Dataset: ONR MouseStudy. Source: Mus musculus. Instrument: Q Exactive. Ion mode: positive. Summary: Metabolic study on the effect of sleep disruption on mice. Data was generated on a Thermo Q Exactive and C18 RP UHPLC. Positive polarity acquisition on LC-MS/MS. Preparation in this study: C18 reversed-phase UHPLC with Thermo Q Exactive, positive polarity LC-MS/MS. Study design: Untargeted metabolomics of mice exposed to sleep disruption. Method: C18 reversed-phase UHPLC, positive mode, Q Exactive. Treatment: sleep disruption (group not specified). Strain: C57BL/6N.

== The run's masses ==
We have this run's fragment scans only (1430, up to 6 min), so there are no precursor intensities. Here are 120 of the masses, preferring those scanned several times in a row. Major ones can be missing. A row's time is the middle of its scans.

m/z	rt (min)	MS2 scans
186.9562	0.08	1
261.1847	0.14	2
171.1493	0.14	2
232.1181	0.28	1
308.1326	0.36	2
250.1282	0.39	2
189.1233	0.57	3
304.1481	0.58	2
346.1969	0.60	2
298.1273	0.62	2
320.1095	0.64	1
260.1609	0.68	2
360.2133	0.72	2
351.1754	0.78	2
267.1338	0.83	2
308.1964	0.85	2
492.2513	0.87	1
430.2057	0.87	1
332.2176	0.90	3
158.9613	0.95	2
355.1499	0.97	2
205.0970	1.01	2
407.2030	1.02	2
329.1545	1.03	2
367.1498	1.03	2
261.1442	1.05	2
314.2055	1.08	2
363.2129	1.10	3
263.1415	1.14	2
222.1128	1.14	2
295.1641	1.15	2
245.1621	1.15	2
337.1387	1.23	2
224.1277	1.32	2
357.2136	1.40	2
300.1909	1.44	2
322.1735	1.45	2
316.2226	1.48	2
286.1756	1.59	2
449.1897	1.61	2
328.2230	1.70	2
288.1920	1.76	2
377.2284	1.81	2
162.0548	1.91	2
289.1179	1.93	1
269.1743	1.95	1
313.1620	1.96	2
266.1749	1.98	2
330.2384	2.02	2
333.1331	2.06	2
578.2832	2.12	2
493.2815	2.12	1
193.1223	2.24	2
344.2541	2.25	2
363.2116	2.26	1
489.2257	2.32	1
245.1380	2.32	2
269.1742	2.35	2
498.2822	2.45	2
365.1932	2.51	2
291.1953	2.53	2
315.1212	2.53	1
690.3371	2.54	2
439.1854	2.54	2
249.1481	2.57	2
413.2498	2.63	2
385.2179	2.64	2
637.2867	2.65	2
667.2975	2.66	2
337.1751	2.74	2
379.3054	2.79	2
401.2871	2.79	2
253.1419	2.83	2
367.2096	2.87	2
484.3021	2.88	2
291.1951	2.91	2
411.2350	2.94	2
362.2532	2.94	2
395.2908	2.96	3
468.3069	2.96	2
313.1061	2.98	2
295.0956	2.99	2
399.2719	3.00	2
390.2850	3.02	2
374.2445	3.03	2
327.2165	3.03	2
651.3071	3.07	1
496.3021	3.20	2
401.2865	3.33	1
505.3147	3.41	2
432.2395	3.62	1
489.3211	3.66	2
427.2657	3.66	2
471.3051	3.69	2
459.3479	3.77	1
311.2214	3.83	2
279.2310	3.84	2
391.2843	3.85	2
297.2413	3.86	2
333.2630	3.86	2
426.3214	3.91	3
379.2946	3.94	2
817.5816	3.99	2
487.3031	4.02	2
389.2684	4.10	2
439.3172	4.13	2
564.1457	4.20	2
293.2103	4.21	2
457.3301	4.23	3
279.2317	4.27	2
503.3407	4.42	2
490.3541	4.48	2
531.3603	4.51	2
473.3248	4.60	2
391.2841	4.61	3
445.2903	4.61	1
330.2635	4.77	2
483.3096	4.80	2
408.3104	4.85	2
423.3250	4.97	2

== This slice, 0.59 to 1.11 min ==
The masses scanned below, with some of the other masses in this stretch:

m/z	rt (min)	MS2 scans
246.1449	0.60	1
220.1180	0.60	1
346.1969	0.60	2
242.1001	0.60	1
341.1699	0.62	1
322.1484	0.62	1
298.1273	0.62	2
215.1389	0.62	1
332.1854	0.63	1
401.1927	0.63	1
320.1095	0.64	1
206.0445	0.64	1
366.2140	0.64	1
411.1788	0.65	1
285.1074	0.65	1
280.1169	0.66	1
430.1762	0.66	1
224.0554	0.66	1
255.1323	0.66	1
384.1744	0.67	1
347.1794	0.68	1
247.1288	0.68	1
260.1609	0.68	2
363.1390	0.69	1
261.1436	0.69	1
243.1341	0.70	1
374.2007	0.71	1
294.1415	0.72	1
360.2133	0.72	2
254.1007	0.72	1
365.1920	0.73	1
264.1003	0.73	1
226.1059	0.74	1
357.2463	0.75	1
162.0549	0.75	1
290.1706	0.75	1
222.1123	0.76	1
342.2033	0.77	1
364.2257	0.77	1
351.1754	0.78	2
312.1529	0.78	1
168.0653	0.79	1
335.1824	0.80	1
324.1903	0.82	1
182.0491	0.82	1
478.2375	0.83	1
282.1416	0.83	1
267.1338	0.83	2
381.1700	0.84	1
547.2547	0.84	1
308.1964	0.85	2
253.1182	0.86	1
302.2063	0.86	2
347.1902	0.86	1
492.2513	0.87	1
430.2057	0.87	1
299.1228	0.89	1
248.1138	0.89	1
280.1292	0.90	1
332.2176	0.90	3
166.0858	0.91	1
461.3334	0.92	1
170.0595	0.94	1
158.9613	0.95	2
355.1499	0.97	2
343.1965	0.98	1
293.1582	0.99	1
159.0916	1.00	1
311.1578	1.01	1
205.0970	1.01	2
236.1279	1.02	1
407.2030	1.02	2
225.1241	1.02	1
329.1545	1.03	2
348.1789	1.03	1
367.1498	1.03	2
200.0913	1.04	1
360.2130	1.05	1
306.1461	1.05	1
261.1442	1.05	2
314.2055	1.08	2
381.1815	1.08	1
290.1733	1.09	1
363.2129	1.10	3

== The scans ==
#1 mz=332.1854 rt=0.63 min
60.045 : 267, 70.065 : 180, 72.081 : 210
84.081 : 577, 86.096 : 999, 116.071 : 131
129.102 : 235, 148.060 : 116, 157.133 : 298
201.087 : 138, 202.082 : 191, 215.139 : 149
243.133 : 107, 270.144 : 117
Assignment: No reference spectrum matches. Formula: undetermined. Small ions: 86.096 C5H12N+, 84.081 C5H10N+, 72.081 C4H10N+, 70.065 C4H8N+, 60.045 C2H6NO+. Commonly read as 86.096 (leucine or isoleucine immonium), 84.081 (lysine or pipecolate immonium), 70.065 (proline immonium), though other structures fit.

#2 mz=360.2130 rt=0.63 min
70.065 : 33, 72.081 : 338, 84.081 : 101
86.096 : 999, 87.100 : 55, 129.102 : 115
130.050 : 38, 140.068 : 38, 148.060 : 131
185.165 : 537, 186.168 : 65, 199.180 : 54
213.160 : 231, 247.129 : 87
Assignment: Fragment formulas: 185.165 C10H21N2O+, 86.096 C5H12N+, 72.081 C4H10N+. C16H30N3O6+; most likely C16H29N3O6 as [M+H]+. No structure assigned. Likely class: Polypeptides.
Candidates for C16H29N3O6 [M+H]+, with the chance of each:
  Leu-Val-Glu, CC(C)CC(N)C(=O)NC(C(=O)NC(CCC(=O)O)C(=O)O)C(C)C, p=0.18
  Ile-Val-Glu, CCC(C)C(N)C(=O)NC(C(=O)NC(CCC(=O)O)C(=O)O)C(C)C, p=0.09
  Val-Leu-Glu, CC(C)CC(NC(=O)C(N)C(C)C)C(=O)NC(CCC(=O)O)C(=O)O, p=0.04
  none of these, p=0.69

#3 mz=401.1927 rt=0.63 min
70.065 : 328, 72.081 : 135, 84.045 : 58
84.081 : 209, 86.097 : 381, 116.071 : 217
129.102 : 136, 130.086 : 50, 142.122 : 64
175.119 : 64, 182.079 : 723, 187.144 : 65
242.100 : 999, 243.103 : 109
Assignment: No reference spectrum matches. Formula: undetermined. Small ions: 116.071 C5H10NO2+, 86.097 C5H12N+, 84.081 C5H10N+, 72.081 C4H10N+, 70.065 C4H8N+. Commonly read as 86.097 (leucine or isoleucine immonium), 84.081 (lysine or pipecolate immonium), 70.065 (proline immonium), though other structures fit.

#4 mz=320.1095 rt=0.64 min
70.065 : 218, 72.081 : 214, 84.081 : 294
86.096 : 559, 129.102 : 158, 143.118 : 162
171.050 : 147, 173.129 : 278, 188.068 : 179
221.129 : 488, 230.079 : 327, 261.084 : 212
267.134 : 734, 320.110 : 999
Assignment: Assigned product ions: 230.079 C11H13NNaO3+, 188.068 C9H11NNaO2+, 86.096 C5H12N+, 84.081 C5H10N+, 72.081 C4H10N+, 70.065 C4H8N+. C14H19NNaO6+; most likely C14H19NO6 as [M+Na]+. No structure assigned.

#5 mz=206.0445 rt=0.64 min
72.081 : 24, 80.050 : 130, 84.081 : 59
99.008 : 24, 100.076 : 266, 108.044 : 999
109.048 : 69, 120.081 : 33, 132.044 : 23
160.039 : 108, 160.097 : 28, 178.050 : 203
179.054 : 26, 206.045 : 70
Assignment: Assigned product ions: 178.050 C9H8NO3+, 160.039 C9H6NO2+, 108.044 C6H6NO+. Composition C10H8NO4+; not identified further.

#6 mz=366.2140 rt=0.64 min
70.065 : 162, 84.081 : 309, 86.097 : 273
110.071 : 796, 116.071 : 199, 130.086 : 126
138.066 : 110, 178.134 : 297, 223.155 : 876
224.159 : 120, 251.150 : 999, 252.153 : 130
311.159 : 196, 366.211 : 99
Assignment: Peaks explained: 251.150 C12H19N4O2+, 223.155 C11H19N4O+, 110.071 C5H8N3+. C17H28N5O4+; most likely C17H27N5O4 as [M+H]+. No structure assigned. Likely class: Carboxylic acids and derivatives.
Candidates for C17H27N5O4 [M+H]+, with the chance of each:
  CCC(C)C(NC(=O)C(N)Cc1cnc[nH]1)C(=O)N1CCCC1C(=O)O, p=0.17
  CC(C)CC(NC(=O)C(N)Cc1cnc[nH]1)C(=O)N1CCCC1C(=O)O, p=0.16
  none of these, p=0.67

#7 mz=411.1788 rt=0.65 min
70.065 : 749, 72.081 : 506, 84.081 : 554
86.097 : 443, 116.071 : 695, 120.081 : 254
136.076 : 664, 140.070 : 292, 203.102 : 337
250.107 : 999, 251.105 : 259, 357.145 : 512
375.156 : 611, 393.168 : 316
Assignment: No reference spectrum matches. Formula: undetermined. Mass differences fit H2O to 393.168. Small ions: 116.071 C5H10NO2+, 86.097 C5H12N+, 84.081 C5H10N+, 72.081 C4H10N+, 70.065 C4H8N+. Commonly read as 86.097 (leucine or isoleucine immonium), 84.081 (lysine or pipecolate immonium), 70.065 (proline immonium), though other structures fit.

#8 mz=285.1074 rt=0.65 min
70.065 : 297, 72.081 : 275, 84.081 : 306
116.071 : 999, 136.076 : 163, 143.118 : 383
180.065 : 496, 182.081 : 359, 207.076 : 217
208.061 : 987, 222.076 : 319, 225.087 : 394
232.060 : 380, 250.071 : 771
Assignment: Peaks explained: 250.071 C12H12NO5+, 232.060 C12H10NO4+, 225.087 C10H13N2O4+, 208.061 C10H10NO4+, 180.065 C9H10NO3+, 116.071 C5H10NO2+. Composition C12H17N2O6+; not identified further.

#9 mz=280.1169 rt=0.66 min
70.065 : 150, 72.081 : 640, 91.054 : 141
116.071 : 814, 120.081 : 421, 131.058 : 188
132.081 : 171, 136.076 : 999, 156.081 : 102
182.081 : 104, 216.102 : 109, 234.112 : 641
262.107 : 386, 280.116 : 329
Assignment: Assigned ions: 136.076 C8H10NO+, 116.071 C5H10NO2+. Composition C14H18NO5+; not identified further. Likely class: Carboxylic acids and derivatives.

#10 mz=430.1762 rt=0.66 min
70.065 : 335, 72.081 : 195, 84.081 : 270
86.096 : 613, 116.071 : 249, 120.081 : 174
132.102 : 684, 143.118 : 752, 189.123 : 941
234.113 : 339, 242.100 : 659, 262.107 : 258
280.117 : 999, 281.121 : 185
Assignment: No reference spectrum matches. Formula: undetermined. Small ions: 116.071 C5H10NO2+, 86.096 C5H12N+, 84.081 C5H10N+, 72.081 C4H10N+, 70.065 C4H8N+. Commonly read as 86.096 (leucine or isoleucine immonium), 84.081 (lysine or pipecolate immonium), 70.065 (proline immonium), though other structures fit.

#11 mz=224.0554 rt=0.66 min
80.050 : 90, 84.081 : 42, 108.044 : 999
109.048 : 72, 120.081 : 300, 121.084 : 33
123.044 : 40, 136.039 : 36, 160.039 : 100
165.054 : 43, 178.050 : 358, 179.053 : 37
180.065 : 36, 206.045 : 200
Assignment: Assigned product ions: 206.045 C10H8NO4+, 178.050 C9H8NO3+, 165.054 C9H9O3+, 160.039 C9H6NO2+, 108.044 C6H6NO+, 80.050 C5H6N+. C10H10NO5+; most likely C10H9NO5 as [M+H]+. No structure assigned.
Candidates for C10H9NO5 [M+H]+, with the chance of each:
  O=Cc1ccc2n1C(CC(=O)O)C(=O)OC2 (in silico), p=0.09
  O=C1C=CC(=NC(CC(=O)O)C(=O)O)C=C1 (in silico), p=0.04
  none of these, p=0.87

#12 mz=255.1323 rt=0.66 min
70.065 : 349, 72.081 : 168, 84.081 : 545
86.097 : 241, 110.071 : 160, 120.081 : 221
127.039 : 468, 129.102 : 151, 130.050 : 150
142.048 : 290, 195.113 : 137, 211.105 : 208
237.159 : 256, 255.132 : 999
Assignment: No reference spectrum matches. Ranked ion formulas (unconfirmed): C12H19N2O4+ 0.57. Top candidate: [M+H]+ of C12H18N2O4. Under C12H19N2O4+: peaks explained: 127.039 C6H7O3+, 120.081 C8H10N+, 86.097 C5H12N+, 84.081 C5H10N+, 72.081 C4H10N+, 70.065 C4H8N+.

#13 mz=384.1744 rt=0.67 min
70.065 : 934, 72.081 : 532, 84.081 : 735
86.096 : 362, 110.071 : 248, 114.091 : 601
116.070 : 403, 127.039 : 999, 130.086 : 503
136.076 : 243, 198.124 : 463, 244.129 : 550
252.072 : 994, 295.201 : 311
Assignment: Fragments: 244.129 C10H18N3O4+, 127.039 C6H7O3+, 114.091 C6H12NO+, 84.081 C5H10N+, 72.081 C4H10N+, 70.065 C4H8N+. [M+H]+ of C17H25N3O7; a weak lead is Thr-Thr-Tyr, CC(O)C(N)C(=O)NC(C(=O)NC(Cc1ccc(O)cc1)C(=O)O)C(C)O or something close to it.
Candidates for C17H25N3O7 [M+H]+, with the chance of each:
  Thr-Thr-Tyr, CC(O)C(N)C(=O)NC(C(=O)NC(Cc1ccc(O)cc1)C(=O)O)C(C)O, p=0.35
  none of these, p=0.65

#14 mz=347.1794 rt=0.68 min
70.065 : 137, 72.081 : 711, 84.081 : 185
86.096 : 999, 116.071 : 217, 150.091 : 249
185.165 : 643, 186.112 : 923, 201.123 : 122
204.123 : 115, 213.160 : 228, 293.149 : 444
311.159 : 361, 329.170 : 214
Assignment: Best ion formula, uncertain: C15H27N2O7+. A better scan would help confirm this.

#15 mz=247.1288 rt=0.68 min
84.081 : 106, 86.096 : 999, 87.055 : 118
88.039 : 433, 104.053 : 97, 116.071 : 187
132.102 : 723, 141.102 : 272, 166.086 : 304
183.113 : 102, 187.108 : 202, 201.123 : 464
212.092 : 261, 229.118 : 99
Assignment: Fragments: 201.123 C9H17N2O3+, 132.102 C6H14NO2+, 86.096 C5H12N+. [M+H]+ of aspartylleucine (C10H18N2O5); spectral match. CC(C)CC(NC(=O)C(N)CC(=O)O)C(=O)O Regioisomers cannot be ruled out by MS2.

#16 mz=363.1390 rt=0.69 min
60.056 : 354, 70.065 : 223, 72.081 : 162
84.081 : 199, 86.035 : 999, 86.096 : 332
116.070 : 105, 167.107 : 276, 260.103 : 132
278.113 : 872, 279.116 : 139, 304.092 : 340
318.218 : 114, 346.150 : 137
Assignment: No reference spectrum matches. Formula: undetermined. Small ions: 116.070 C5H10NO2+, 86.096 C5H12N+, 84.081 C5H10N+, 72.081 C4H10N+, 70.065 C4H8N+. Commonly read as 86.096 (leucine or isoleucine immonium), 84.081 (lysine or pipecolate immonium), 70.065 (proline immonium), though other structures fit.

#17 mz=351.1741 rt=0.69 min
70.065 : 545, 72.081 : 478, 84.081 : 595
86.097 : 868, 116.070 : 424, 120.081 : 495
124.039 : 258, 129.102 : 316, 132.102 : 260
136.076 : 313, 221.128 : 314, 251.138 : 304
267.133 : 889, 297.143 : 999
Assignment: Peaks explained: 297.143 C14H21N2O5+, 267.133 C13H19N2O4+. C14H27N2O8+; most likely C14H26N2O8 as [M+H]+. No structure assigned. Likely class: Carboxylic acids and derivatives.
Candidates for C14H26N2O8 [M+H]+, with the chance of each:
  CC(C)CC(NC(=O)CNCC(=O)C(O)C(O)C(O)CO)C(=O)O (in silico), p=0.10
  CCC(C)C(NC(=O)CNCC(=O)C(O)C(O)C(O)CO)C(=O)O (in silico), p=0.03
  none of these, p=0.87

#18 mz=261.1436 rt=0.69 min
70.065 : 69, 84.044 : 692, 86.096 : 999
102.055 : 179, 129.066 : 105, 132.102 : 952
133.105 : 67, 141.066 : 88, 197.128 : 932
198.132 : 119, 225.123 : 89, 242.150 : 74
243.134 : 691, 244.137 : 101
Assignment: Fragments: 197.128 C10H17N2O2+, 132.102 C6H14NO2+, 86.096 C5H12N+. Composition C11H21N2O5+; not identified further. Likely class: Carboxylic acids and derivatives.

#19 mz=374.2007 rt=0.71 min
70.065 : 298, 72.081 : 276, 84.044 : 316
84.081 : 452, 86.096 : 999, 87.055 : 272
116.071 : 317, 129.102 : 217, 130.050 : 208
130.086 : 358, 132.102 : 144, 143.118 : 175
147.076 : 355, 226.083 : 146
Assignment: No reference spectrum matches. Formula: undetermined. Small ions: 147.076 C5H11N2O3+, 116.071 C5H10NO2+, 86.096 C5H12N+, 84.081 C5H10N+, 84.044 C4H6NO+. Commonly read as 86.096 (leucine or isoleucine immonium), 84.081 (lysine or pipecolate immonium), 84.044 (glutamate or glutamine fragment), though other structures fit.

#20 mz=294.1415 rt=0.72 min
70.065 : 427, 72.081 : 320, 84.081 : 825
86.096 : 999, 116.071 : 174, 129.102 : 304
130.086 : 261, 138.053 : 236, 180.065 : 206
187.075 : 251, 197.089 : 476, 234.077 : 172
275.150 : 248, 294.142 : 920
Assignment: C12H21N3NaO4+; most likely C12H21N3O4 as [M+Na]+. No structure assigned. Another ion of the same compound would help confirm this.

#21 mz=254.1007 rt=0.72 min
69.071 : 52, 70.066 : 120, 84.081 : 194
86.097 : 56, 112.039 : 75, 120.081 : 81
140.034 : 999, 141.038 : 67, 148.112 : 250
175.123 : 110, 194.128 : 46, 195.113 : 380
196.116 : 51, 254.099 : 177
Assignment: Assigned ions: 148.112 C10H14N+, 140.034 C6H6NO3+, 120.081 C8H10N+, 112.039 C5H6NO2+, 86.097 C5H12N+, 84.081 C5H10N+. C12H16NO5+; most likely C12H15NO5 as [M+H]+. No structure assigned.

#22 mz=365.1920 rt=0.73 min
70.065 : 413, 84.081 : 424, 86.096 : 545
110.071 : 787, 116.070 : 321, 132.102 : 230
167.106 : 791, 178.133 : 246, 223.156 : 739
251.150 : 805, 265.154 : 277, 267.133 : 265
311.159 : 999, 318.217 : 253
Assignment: Best ion formula, uncertain: C15H29N2O8+. A better scan would help confirm this.

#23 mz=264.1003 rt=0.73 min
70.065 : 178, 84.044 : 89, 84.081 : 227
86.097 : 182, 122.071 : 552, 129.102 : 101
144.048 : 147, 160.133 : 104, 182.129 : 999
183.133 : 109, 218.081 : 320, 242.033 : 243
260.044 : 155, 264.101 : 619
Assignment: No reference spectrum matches. Formula: undetermined. Small ions: 86.097 C5H12N+, 84.081 C5H10N+, 84.044 C4H6NO+, 70.065 C4H8N+. Commonly read as 86.097 (leucine or isoleucine immonium), 84.081 (lysine or pipecolate immonium), 70.065 (proline immonium), though other structures fit.

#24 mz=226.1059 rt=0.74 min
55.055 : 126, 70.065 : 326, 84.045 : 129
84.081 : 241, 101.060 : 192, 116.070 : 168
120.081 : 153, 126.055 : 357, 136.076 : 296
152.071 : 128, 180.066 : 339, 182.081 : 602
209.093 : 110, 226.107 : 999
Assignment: C11H16NO4+; most likely C11H15NO4 as [M+H]+. No structure assigned. A better scan would help confirm this.

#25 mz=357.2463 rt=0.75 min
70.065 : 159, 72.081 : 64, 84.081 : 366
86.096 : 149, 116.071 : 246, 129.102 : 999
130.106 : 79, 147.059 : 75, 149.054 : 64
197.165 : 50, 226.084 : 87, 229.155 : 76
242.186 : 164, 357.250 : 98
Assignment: Peaks explained: 242.186 C12H24N3O2+, 129.102 C6H13N2O+, 116.071 C5H10NO2+, 84.081 C5H10N+. Best ion formula, uncertain: C17H33N4O4+.

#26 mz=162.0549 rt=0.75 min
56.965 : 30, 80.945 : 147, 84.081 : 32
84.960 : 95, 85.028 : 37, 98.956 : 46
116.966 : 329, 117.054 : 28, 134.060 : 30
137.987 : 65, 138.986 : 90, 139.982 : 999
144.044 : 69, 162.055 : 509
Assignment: Composition C9H8NO2+; not identified further. A better scan would help confirm this. Much of the strong signal is not assigned to this ion.

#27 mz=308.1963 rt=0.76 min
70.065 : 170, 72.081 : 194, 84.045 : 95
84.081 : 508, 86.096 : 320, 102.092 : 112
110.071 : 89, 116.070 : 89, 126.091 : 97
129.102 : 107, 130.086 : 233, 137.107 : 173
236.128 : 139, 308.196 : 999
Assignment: Best ion formula, uncertain: C16H26N3O3+. A better scan would help confirm this.

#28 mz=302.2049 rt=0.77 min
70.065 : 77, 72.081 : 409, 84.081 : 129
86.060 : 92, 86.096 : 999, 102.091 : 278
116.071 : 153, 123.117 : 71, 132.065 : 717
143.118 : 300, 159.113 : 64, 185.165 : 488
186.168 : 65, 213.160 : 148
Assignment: Peaks explained: 185.165 C10H21N2O+, 143.118 C7H15N2O+, 132.065 C5H10NO3+, 102.091 C5H12NO+, 86.096 C5H12N+, 72.081 C4H10N+. C14H28N3O4+; most likely C14H27N3O4 as [M+H]+. No structure assigned.

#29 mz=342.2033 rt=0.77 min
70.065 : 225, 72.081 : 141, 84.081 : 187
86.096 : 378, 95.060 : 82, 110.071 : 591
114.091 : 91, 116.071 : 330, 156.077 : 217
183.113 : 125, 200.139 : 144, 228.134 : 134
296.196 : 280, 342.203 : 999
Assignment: Peaks explained: 110.071 C5H8N3+, 86.096 C5H12N+. Best ion formula, uncertain: C16H28N3O5+.

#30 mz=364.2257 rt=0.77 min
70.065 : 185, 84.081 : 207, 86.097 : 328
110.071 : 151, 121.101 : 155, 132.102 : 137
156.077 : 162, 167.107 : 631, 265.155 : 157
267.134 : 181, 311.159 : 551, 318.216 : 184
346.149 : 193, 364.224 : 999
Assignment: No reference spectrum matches. Formula: undetermined. Small ions: 156.077 C6H10N3O2+, 86.097 C5H12N+, 84.081 C5H10N+, 70.065 C4H8N+. Commonly read as 86.097 (leucine or isoleucine immonium), 84.081 (lysine or pipecolate immonium), 70.065 (proline immonium), though other structures fit.

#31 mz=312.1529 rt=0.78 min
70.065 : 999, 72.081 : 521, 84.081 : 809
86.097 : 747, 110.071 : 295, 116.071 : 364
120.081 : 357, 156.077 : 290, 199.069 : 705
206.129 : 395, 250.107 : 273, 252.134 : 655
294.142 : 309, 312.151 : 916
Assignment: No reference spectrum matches. Ranked ion formulas (unconfirmed): C12H23N3NaO5+ 0.29. Mass differences fit H2O to 294.142. Small ions: 116.071 C5H10NO2+, 86.097 C5H12N+, 84.081 C5H10N+, 72.081 C4H10N+, 70.065 C4H8N+. Commonly read as 86.097 (leucine or isoleucine immonium), 84.081 (lysine or pipecolate immonium), 70.065 (proline immonium), though other structures fit.

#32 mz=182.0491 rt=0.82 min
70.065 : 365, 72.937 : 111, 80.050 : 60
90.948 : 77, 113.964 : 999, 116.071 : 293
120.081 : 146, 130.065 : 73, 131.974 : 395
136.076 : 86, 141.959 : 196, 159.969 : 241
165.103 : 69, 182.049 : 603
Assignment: Reads as iron adduct ion (FeC7H14N2+).

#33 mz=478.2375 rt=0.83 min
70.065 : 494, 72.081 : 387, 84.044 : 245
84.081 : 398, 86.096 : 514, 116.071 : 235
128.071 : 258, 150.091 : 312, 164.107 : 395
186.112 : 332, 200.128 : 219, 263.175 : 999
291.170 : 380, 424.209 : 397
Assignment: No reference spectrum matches. Formula: undetermined. Small ions: 164.107 C10H14NO+, 86.096 C5H12N+, 84.081 C5H10N+, 72.081 C4H10N+, 70.065 C4H8N+. Commonly read as 86.096 (leucine or isoleucine immonium), 84.081 (lysine or pipecolate immonium), 70.065 (proline immonium), though other structures fit.

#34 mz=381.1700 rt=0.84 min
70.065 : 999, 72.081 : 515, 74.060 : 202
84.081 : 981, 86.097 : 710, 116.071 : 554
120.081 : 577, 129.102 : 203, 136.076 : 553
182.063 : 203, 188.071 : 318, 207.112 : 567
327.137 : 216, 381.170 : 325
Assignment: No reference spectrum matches. Formula: undetermined. Small ions: 120.081 C8H10N+, 116.071 C5H10NO2+, 86.097 C5H12N+, 84.081 C5H10N+, 70.065 C4H8N+. Commonly read as 120.081 (phenylalanine immonium), 86.097 (leucine or isoleucine immonium), 84.081 (lysine or pipecolate immonium), though other structures fit.

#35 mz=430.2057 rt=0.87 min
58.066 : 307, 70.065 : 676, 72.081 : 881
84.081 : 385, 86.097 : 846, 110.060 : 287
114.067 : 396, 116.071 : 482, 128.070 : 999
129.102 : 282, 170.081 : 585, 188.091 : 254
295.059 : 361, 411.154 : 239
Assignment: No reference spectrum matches. Formula: undetermined. Small ions: 116.071 C5H10NO2+, 86.097 C5H12N+, 84.081 C5H10N+, 72.081 C4H10N+, 70.065 C4H8N+. Commonly read as 86.097 (leucine or isoleucine immonium), 84.081 (lysine or pipecolate immonium), 70.065 (proline immonium), though other structures fit.

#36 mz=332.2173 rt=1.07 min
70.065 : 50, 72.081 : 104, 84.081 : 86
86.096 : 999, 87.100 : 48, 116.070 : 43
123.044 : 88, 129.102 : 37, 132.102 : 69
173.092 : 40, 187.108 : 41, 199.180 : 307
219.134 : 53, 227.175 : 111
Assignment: C15H30N3O5+; most likely C15H29N3O5 as [M+H]+. No structure assigned. Likely class: Polypeptides.
Candidates for C15H29N3O5 [M+H]+, with the chance of each:
  Ile-Ile-Ser, CCC(C)C(N)C(=O)NC(C(=O)NC(CO)C(=O)O)C(C)CC, p=0.09
  Ile-Leu-Ser, CCC(C)C(N)C(=O)NC(CC(C)C)C(=O)NC(CO)C(=O)O, p=0.08
  Leu-Ile-Ser, CCC(C)C(NC(=O)C(N)CC(C)C)C(=O)NC(CO)C(=O)O, p=0.07
  Leu-Leu-Ser, CC(C)CC(N)C(=O)NC(CC(C)C)C(=O)NC(CO)C(=O)O, p=0.05
  none of these, p=0.71

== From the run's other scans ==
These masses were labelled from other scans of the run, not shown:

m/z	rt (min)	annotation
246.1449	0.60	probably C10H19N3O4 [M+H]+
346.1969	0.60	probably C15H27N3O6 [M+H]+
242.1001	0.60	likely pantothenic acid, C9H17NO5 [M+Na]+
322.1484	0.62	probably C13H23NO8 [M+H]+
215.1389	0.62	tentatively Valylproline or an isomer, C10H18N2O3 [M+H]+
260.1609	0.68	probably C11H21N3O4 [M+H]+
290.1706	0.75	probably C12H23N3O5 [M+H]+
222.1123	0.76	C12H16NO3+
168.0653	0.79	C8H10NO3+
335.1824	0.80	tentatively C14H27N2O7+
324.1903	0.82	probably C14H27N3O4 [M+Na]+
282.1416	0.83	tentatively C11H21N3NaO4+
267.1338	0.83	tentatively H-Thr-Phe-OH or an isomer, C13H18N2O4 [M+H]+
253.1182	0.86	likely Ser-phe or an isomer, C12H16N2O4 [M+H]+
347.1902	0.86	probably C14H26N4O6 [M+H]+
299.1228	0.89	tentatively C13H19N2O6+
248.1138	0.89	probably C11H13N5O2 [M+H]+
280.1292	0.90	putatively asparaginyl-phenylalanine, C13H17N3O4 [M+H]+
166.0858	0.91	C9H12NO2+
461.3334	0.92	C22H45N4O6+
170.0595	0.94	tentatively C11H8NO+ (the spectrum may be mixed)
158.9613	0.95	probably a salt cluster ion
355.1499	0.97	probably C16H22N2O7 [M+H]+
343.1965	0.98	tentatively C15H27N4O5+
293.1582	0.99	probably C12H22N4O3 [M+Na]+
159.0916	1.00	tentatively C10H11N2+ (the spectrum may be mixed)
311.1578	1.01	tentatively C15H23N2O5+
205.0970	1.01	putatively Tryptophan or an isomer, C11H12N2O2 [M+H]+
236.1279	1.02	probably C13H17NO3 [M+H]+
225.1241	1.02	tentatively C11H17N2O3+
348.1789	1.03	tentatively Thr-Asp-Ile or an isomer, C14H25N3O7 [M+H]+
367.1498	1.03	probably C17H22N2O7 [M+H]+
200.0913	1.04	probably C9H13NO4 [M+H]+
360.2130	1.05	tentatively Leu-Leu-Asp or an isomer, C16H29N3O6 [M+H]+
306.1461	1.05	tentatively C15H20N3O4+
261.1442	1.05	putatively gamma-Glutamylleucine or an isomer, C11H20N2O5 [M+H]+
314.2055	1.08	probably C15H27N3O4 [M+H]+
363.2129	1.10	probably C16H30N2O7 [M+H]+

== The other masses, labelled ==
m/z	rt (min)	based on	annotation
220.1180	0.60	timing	probably [M+H]+ of the molecule that gives 242.1001 (likely pantothenic acid)
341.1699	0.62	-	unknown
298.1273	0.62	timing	probably [M+H]+ of the molecule that gives 320.1095 (C14H19NO6)
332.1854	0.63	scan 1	unknown
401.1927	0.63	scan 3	unknown
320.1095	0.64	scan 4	probably C14H19NO6 [M+Na]+
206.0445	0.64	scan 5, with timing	probably [M+H-H2O]+ of the molecule that gives 224.0554 (C10H9NO5)
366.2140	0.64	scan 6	probably C17H27N5O4 [M+H]+
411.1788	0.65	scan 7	unknown
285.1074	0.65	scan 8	C12H17N2O6+
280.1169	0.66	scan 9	C14H18NO5+
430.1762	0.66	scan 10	unknown
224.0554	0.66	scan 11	probably C10H9NO5 [M+H]+
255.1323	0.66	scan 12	unknown
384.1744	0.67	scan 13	tentatively Thr-Thr-Tyr or an isomer, C17H25N3O7 [M+H]+
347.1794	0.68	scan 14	tentatively C15H27N2O7+
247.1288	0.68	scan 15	putatively aspartylleucine or an isomer, C10H18N2O5 [M+H]+
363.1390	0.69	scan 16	unknown
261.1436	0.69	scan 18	C11H21N2O5+
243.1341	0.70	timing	probably [M+H-NH3]+ of the molecule that gives 260.1609 (C11H21N3O4)
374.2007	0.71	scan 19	unknown
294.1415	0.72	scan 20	probably C12H21N3O4 [M+Na]+
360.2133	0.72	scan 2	probably C16H29N3O6 [M+H]+
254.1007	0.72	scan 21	probably C12H15NO5 [M+H]+
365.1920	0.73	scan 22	tentatively C15H29N2O8+
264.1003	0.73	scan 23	unknown
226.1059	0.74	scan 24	probably C11H15NO4 [M+H]+
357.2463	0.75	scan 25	tentatively C17H33N4O4+
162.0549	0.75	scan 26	probably C9H8NO2+ (the spectrum may be mixed)
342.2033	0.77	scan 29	tentatively C16H28N3O5+
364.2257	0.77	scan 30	unknown
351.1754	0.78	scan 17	probably C14H26N2O8 [M+H]+
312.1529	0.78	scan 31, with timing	probably [M+Na]+ of the molecule that gives 290.1706 (C12H23N3O5)
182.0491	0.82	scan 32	probably an iron adduct ion
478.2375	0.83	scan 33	unknown
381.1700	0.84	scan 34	unknown
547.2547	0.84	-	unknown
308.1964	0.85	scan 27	tentatively C16H26N3O3+
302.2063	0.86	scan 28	probably C14H27N3O4 [M+H]+
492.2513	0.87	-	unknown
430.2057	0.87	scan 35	unknown
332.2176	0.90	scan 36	probably C15H29N3O5 [M+H]+
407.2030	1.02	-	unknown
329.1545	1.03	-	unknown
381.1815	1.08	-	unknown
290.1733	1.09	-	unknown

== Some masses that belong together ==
- At 0.60 min, 2 masses probably come from one molecule, likely pantothenic acid (C9H17NO5): 242.1001 [M+Na]+ and 220.1180 [M+H]+.
- At 0.64 min, 2 masses probably come from one molecule, C14H19NO6: 320.1095 [M+Na]+ and 298.1273 [M+H]+.
- At 0.66 min, 2 masses probably come from one molecule, C10H9NO5: 224.0554 [M+H]+ and 206.0445 [M+H-H2O]+.
- At 0.68 min, 2 masses probably come from one molecule, C11H21N3O4: 260.1609 [M+H]+ and 243.1341 [M+H-NH3]+.
- At 0.75 min, 2 masses probably come from one molecule, C12H23N3O5: 290.1706 [M+H]+ and 312.1529 [M+Na]+.